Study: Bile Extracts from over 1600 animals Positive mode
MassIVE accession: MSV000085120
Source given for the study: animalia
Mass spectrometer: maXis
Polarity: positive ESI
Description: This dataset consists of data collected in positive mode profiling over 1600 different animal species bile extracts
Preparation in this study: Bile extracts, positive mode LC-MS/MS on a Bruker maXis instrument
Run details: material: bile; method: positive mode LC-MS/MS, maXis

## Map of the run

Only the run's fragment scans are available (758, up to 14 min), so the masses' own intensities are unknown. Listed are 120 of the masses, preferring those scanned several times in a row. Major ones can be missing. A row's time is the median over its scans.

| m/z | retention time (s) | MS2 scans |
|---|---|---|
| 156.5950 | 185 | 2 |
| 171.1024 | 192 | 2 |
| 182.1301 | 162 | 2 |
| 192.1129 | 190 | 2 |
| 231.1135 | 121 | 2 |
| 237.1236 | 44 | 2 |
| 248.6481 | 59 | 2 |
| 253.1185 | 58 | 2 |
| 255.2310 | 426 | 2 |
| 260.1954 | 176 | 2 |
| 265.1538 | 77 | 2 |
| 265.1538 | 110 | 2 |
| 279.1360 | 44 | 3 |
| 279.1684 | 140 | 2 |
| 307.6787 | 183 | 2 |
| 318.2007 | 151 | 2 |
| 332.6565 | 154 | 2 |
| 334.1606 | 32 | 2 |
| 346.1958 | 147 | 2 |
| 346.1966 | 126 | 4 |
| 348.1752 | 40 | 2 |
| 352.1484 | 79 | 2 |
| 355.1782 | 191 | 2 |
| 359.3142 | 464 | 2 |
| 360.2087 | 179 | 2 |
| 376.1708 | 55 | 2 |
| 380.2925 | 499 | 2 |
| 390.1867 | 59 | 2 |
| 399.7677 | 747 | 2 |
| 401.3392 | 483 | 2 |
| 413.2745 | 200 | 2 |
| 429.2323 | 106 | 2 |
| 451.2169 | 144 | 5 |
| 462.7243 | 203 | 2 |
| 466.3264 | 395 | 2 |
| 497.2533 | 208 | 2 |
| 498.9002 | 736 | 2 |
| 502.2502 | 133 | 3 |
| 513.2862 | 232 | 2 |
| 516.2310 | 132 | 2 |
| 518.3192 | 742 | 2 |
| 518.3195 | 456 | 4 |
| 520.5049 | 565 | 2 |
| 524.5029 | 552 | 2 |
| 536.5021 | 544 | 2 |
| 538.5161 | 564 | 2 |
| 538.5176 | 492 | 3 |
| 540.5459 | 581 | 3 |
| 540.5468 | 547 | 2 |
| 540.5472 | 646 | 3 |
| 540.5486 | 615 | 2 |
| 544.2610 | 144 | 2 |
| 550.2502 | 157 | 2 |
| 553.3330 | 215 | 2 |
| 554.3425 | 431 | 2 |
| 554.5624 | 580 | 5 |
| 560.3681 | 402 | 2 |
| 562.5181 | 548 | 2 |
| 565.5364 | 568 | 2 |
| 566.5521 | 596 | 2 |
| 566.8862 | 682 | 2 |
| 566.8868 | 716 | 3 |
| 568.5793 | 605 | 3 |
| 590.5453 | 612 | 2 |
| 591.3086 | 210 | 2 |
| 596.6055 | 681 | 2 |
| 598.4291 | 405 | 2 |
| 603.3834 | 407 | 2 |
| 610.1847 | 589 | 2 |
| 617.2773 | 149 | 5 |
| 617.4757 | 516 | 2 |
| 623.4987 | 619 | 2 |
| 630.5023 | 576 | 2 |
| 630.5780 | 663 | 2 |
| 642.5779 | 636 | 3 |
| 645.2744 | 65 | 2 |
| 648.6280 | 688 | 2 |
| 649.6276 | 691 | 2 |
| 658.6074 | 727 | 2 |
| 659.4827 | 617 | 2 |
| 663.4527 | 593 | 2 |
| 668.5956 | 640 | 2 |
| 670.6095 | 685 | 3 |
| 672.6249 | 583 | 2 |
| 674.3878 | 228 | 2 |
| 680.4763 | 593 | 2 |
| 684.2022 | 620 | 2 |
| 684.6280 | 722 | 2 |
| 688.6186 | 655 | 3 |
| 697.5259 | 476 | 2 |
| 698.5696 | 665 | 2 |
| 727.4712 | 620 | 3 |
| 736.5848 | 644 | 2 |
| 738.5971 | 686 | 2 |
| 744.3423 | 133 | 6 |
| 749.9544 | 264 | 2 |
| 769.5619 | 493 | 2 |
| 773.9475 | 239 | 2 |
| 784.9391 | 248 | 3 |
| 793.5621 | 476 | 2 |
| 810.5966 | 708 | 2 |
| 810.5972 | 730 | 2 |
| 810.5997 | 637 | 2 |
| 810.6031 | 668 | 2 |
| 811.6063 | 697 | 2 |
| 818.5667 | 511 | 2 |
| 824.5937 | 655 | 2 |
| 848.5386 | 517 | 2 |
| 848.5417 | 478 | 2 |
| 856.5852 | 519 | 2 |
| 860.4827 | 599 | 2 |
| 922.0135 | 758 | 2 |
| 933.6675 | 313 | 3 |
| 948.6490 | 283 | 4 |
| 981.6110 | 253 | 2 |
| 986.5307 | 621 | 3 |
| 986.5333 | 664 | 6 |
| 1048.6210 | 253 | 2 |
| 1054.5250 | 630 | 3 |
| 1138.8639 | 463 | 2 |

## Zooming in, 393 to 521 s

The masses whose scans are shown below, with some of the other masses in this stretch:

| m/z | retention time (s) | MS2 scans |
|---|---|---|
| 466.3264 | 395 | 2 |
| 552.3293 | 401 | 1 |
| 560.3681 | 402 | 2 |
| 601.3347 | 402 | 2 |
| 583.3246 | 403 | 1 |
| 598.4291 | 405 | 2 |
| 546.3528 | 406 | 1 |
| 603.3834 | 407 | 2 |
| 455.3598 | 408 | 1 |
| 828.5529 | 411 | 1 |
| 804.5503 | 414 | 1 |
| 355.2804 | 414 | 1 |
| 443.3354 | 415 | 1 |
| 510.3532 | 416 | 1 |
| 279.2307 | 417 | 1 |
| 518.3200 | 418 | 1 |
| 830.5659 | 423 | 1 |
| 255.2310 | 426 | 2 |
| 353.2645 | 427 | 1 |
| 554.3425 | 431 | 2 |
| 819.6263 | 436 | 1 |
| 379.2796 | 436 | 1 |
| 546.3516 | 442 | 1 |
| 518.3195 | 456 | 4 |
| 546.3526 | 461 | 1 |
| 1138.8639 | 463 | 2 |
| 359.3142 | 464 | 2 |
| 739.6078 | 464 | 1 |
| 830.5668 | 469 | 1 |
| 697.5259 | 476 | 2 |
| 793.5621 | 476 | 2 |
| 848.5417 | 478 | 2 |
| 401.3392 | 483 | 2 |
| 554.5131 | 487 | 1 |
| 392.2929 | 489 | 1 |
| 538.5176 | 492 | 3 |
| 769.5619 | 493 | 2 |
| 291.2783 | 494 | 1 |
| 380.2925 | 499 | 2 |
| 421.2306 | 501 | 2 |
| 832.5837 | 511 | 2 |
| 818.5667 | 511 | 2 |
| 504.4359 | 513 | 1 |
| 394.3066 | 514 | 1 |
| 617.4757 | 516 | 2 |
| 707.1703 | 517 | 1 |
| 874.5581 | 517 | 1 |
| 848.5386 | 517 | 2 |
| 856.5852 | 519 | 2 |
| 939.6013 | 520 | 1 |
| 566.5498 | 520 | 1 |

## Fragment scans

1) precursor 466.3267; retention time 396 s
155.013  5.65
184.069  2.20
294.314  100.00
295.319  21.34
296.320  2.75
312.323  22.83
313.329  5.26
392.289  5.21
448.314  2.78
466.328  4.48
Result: Likely formula C23H48NO6P ([M+H]+, ion C23H49NO6P+). (p = 0.98). Class: Glycerophospholipids.
Peak formulas, by exact mass:
466.328 C23H49NO6P+ (precursor)
392.289 C20H43NO4P+ (C3H6O2 lost)
312.323 C20H42NO+ (C3H7O5P lost)
294.314 C20H40N+ (C3H9O6P lost)
Chance of each structure for C23H48NO6P [M+H]+:
CCCCCCCCC=CCCCCCCCCNCCOP(=O)(O)OCC(O)CO (in silico): 9%
none of these: 91%

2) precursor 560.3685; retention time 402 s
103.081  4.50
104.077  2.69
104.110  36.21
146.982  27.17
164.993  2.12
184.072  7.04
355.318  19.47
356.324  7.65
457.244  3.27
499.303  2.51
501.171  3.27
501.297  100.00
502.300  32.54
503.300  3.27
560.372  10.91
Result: Tentatively the lipid LPC 19:0 (C27H56NO7P, [M+Na]+). (p = 0.55).
Peak formulas, by exact mass:
560.372 C27H56NNaO7P+ (precursor)
501.297 C24H47NaO7P+ (C3H9N lost)
355.318 C22H43O3+
146.982 C2H5NaO4P+

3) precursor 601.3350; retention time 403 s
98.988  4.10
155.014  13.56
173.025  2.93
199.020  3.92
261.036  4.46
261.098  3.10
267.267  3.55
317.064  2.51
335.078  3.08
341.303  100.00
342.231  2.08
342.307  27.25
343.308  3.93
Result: Likely the lipid LPI 18:0 (C27H53O12P, [M+H]+). (p = 0.78).
Peak formulas, by exact mass:
341.303 C21H41O3+

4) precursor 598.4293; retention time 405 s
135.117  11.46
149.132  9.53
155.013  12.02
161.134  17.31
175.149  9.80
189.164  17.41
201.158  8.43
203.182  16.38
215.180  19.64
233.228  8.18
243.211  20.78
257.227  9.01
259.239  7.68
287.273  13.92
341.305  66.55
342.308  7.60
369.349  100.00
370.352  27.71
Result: Likely formula C33H56O8 ([M+NH4]+, ion C33H60NO8+). (p = 0.71). Class: Steroids and steroid derivatives. This ion alone may not settle the call.
Peak formulas, by exact mass:
369.349 C27H45+
341.305 C21H41O3+
287.273 C21H35+
257.227 C19H29+
243.211 C18H27+
233.228 C17H29+
215.180 C16H23+
203.182 C15H23+
189.164 C14H21+
175.149 C13H19+
161.134 C12H17+
149.132 C11H17+
135.117 C10H15+

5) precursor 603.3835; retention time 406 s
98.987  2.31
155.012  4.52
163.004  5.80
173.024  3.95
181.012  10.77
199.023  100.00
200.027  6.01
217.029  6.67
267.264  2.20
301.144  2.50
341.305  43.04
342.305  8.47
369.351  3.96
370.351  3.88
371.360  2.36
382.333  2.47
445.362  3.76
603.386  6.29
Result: Comes out with scan 4, and the two masses fit one molecule, C33H56O8, as [M+NH4]+ there and [M+Na]+ here. That would make the ion C33H56NaO8+.
Peak formulas, by exact mass:
603.386 C33H56NaO8+ (precursor)
341.305 C21H41O3+

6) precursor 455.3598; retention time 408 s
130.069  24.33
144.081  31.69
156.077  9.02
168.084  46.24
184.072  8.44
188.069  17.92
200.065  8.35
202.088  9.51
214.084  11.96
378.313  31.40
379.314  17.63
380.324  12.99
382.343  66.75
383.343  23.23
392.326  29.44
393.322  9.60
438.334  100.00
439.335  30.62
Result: Likely formula C29H46N2O2 ([M+H]+, ion C29H47N2O2+). (p = 0.94).
Peak formulas, by exact mass:
438.334 C29H44NO2+ (NH3 lost)
383.343 C26H43N2+ (C3H4O2 lost)
382.343 C27H44N+ (C2H3NO2 lost)
379.314 C26H39N2+ (C3H8O2 lost)
378.313 C27H40N+ (C2H7NO2 lost)
202.088 C12H12NO2+
188.069 C11H10NO2+
144.081 C10H10N+
Chance of each structure for C29H46N2O2 [M+H]+:
CCCCCCCCCCCCCCCCCC1NC(C(=O)O)Cc2c1[nH]c1ccccc21 (in silico): 20%
none of these: 80%

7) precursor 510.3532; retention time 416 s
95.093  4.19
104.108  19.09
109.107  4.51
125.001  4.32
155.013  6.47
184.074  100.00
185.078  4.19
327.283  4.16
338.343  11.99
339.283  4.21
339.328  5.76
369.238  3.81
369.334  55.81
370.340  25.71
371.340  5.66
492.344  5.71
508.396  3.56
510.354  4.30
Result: Tentative composition C25H53NO7P+. (p = 0.80). Class: Glycerophospholipids.
Peak formulas, by exact mass:
510.354 C25H53NO7P+ (precursor)
492.344 C25H51NO6P+ (H2O lost)
369.334 C23H45O3+ (C2H8NO4P lost)
339.328 C22H43O2+ (C3H10NO5P lost)
338.343 C22H44NO+ (C3H9O6P lost)
125.001 C2H6O4P+
104.108 C5H14NO+

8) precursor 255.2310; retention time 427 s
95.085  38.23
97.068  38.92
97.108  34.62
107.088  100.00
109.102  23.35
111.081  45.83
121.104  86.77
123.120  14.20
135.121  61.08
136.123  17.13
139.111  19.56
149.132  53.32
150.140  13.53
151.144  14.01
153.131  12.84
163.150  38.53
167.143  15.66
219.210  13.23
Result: Tentative composition C16H31O2+. This scan alone may not settle the call. Some main peaks are unassigned, so the spectrum may be mixed.

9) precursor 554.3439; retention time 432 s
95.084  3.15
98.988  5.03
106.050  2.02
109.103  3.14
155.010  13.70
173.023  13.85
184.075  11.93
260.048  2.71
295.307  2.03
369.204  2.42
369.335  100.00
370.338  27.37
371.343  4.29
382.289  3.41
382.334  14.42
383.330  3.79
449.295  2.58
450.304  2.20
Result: Likely the lipid LPS 20:0 (C26H52NO9P, [M+H]+). (p = 0.77).
Peak formulas, by exact mass:
382.334 C23H44NO3+ (C3H9O6P lost)
369.335 C23H45O3+ (C3H8NO6P lost)
155.010 C3H8O5P+

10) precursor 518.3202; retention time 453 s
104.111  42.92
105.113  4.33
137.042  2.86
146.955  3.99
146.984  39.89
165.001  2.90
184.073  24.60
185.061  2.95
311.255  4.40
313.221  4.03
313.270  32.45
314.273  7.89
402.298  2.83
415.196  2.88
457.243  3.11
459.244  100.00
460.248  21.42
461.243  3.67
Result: [M+Na]+ of LPC 16:0, C24H50NO7P. (p = 0.93).
Peak formulas, by exact mass:
459.244 C21H41NaO7P+ (C3H9N lost)
311.255 C17H36NaO3+
146.984 C4H4O4P+

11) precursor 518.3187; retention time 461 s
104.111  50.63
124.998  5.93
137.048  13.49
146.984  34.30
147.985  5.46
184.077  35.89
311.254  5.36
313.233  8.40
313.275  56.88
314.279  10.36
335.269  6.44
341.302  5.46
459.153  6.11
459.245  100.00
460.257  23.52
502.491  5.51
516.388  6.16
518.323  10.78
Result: [M+Na]+ of LPC 16:0, C24H50NO7P. (p = 0.91).
Peak formulas, by exact mass:
518.323 C24H50NNaO7P+ (precursor)
459.245 C21H41NaO7P+ (C3H9N lost)
341.302 C21H41O3+ (C3H9NNaO4P lost)
313.275 C19H37O3+
311.254 C17H36NaO3+
184.077 C12H10NO+
146.984 C4H4O4P+

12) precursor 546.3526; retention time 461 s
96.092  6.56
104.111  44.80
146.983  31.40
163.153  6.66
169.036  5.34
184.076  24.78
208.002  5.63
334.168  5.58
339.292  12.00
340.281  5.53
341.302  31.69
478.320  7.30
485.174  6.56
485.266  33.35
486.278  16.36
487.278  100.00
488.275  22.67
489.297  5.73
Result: Likely the lipid LPC 18:0 (C26H54NO7P, [M+Na]+). This scan alone may not settle the call. (p = 0.83).
Peak formulas, by exact mass:
489.297 C23H47NaO7P+ (C3H7N lost)
488.275 C22H44NNaO7P+ (C4H10 lost)
487.278 C23H45NaO7P+ (C3H9N lost)
341.302 C21H41O3+
339.292 C21H39O3+
184.076 C12H10NO+

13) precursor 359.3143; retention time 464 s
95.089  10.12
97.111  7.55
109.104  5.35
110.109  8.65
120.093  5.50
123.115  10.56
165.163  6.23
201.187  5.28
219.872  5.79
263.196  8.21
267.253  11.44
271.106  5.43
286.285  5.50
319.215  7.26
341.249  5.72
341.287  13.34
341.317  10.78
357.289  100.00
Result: Composition C21H43O4+; not identified further. This scan alone may not settle the call. Some main peaks are unassigned, so the spectrum may be mixed.

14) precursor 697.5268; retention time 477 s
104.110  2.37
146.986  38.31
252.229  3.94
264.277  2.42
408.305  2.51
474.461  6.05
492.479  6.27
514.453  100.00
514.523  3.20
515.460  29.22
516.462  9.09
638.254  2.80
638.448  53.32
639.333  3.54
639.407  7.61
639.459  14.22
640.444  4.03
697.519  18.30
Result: Likely formula C37H75N2O6P ([M+Na]+, ion C37H75N2NaO6P+). (p = 0.95).
Peak formulas, by exact mass:
697.519 C37H75N2NaO6P+ (precursor)
638.448 C34H66NNaO6P+ (C3H9N lost)
474.461 C30H61NNaO+
146.986 C4H4O4P+

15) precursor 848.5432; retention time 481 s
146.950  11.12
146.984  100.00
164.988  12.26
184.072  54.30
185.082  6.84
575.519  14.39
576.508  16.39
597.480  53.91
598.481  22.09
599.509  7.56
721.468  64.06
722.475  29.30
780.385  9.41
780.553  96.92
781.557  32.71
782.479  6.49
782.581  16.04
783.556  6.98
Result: Tentative composition C45H80NNaO10P+. This ion alone may not settle the call. (p = 0.54).
Peak formulas, by exact mass:
783.556 C44H80O9P+ (CNNaO lost)
185.082 C9H13O4+
146.984 C4H4O4P+
146.950 C3O5P+

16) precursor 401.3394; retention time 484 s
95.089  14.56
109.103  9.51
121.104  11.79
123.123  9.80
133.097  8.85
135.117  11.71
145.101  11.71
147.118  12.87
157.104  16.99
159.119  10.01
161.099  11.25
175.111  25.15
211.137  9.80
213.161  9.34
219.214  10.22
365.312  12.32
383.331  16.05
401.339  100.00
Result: Composition C27H45O2+; not identified further.

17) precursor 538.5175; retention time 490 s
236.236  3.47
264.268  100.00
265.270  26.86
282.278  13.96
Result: Cer 18:1;O2/16:0, C34H67NO3, [M+H]+; ceramide by its class-specific fragments. Double-bond positions are not determined.
Peak formulas, by exact mass:
282.278 C18H36NO+
264.268 C18H34N+

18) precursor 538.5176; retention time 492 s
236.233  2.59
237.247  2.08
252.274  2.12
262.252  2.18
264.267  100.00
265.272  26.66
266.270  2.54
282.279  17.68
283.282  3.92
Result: Level 3: Cer 18:1;O2/16:0 | C34H67NO3 | [M+H]+. Double-bond positions are not determined.
Peak formulas, by exact mass:
282.279 C18H36NO+
264.267 C18H34N+

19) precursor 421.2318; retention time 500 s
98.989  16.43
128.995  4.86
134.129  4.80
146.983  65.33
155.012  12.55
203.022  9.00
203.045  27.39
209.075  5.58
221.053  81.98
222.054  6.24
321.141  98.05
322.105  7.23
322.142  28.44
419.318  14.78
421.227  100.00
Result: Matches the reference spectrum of Tri(butoxyethyl)phosphate. Formula C18H39O7P, ion [M+Na]+, structure CCCCOCCOP(=O)(OCCOCCCC)OCCOCCCC. (Organic acids and derivatives > Organic phosphoric acids and derivatives).
Peak formulas, by exact mass:
321.141 C12H27NaO6P+ (C6H12O lost)

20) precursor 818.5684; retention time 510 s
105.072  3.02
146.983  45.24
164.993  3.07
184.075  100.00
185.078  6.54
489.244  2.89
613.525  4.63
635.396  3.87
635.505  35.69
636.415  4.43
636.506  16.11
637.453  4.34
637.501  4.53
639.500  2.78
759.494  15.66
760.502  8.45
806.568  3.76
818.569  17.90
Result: Composition C45H82NNaO8P+; not identified further. (p = 0.94). Class: Glycerophospholipids.
Peak formulas, by exact mass:
818.569 C45H82NNaO8P+ (precursor)
759.494 C42H73NaO8P+ (C3H9N lost)

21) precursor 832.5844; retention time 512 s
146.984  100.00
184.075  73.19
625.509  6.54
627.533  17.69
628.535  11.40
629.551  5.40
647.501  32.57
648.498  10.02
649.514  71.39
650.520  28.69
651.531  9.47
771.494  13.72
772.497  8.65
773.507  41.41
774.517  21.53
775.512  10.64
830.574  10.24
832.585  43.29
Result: Tentative composition C46H84NNaO8P+. (p = 0.61). Class: Glycerophospholipids.
Peak formulas, by exact mass:
832.585 C46H84NNaO8P+ (precursor)
773.507 C43H75NaO8P+ (C3H9N lost)
146.984 C4H4O4P+

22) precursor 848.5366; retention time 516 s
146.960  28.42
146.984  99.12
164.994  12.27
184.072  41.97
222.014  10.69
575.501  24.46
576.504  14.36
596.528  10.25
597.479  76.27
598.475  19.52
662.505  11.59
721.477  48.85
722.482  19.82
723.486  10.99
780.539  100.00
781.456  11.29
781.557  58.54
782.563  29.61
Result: Tentative composition C45H80NNaO10P+. This ion alone may not settle the call. (p = 0.79).
Peak formulas, by exact mass:
222.014 C4H10NNaO6P+

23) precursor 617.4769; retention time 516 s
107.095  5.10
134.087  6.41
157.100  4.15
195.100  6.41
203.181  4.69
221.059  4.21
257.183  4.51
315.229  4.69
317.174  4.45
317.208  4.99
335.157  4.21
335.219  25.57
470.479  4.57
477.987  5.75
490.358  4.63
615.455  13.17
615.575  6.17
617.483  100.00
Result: Likely formula C36H66O6 ([M+Na]+, ion C36H66NaO6+). This scan alone may not settle the call. (p = 0.80).
Peak formulas, by exact mass:
617.483 C36H66NaO6+ (precursor)
315.229 C19H32NaO2+
203.181 C15H23+

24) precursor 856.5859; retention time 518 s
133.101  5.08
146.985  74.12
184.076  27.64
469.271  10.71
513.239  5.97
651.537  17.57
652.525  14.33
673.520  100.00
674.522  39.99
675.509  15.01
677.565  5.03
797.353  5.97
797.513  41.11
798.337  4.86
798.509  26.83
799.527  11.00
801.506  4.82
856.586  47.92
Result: Tentatively the lipid PC 40:6 (C48H84NO8P, [M+Na]+). (p = 0.53).
Peak formulas, by exact mass:
856.586 C48H84NNaO8P+ (precursor)
799.527 C45H77NaO8P+ (C3H7N lost)
798.509 C44H74NNaO8P+ (C4H10 lost)
797.513 C45H75NaO8P+ (C3H9N lost)
513.239 C27H39NaO6P+
184.076 C12H10NO+
146.985 C4H4O4P+
133.101 C10H13+

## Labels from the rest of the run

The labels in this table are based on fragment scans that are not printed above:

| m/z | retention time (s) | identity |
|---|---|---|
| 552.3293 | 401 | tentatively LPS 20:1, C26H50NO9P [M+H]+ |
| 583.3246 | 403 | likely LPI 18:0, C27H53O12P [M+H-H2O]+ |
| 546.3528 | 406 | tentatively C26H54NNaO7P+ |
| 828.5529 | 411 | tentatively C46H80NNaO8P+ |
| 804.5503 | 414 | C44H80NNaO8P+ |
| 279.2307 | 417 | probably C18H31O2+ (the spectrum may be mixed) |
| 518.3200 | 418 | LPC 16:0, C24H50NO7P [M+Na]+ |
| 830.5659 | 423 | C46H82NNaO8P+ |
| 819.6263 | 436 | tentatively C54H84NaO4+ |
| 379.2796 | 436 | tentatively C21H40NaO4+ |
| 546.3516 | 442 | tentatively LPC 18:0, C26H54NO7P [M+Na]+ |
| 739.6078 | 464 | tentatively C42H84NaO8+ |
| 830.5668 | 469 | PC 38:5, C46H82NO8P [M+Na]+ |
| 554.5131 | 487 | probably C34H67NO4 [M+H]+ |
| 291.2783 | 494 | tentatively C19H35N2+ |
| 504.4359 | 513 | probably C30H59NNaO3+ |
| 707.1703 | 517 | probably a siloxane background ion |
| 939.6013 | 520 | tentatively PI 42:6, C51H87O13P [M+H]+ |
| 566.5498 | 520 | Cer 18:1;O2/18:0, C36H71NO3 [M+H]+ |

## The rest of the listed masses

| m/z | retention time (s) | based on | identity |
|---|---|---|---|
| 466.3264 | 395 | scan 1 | probably C23H48NO6P [M+H]+ |
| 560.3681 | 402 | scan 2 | tentatively LPC 19:0, C27H56NO7P [M+Na]+ |
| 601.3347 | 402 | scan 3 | likely LPI 18:0, C27H53O12P [M+H]+ |
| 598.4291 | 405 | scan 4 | probably C33H56O8 [M+NH4]+ |
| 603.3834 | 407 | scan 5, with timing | probably [M+Na]+ of the molecule that gives 598.4291 (C33H56O8) |
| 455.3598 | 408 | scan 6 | probably C29H46N2O2 [M+H]+ |
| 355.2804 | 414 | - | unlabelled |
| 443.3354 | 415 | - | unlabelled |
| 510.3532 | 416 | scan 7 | tentatively C25H53NO7P+ |
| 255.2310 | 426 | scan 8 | tentatively C16H31O2+ (the spectrum may be mixed) |
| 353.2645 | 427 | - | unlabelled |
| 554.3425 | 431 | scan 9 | likely LPS 20:0, C26H52NO9P [M+H]+ |
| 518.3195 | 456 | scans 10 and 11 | LPC 16:0, C24H50NO7P [M+Na]+ |
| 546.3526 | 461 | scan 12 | likely LPC 18:0, C26H54NO7P [M+Na]+ |
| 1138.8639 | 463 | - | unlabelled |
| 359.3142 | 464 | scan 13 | probably C21H43O4+ (the spectrum may be mixed) |
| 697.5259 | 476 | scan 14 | probably C37H75N2O6P [M+Na]+ |
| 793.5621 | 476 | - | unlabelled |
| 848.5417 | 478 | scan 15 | tentatively C45H80NNaO10P+ |
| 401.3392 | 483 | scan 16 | probably C27H45O2+ |
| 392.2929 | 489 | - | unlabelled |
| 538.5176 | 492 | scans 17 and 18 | Cer 18:1;O2/16:0, C34H67NO3 [M+H]+ |
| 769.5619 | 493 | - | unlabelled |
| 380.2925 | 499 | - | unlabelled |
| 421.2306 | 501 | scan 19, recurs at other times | putatively Tri(butoxyethyl)phosphate, C18H39O7P [M+Na]+, usually a lab contaminant (perhaps background, or a peak's tail) |
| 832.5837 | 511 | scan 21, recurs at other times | tentatively C46H84NNaO8P+ (perhaps background, or a peak's tail) |
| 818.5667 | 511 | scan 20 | C45H82NNaO8P+ |
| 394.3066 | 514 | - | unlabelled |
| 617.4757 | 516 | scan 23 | probably C36H66O6 [M+Na]+ |
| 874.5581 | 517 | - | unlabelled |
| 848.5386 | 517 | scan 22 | tentatively C45H80NNaO10P+ |
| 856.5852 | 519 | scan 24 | tentatively PC 40:6, C48H84NO8P [M+Na]+ |

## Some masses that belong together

- At 405 s, 2 masses probably come from one molecule, C33H56O8: 598.4291 [M+NH4]+ and 603.3834 [M+Na]+.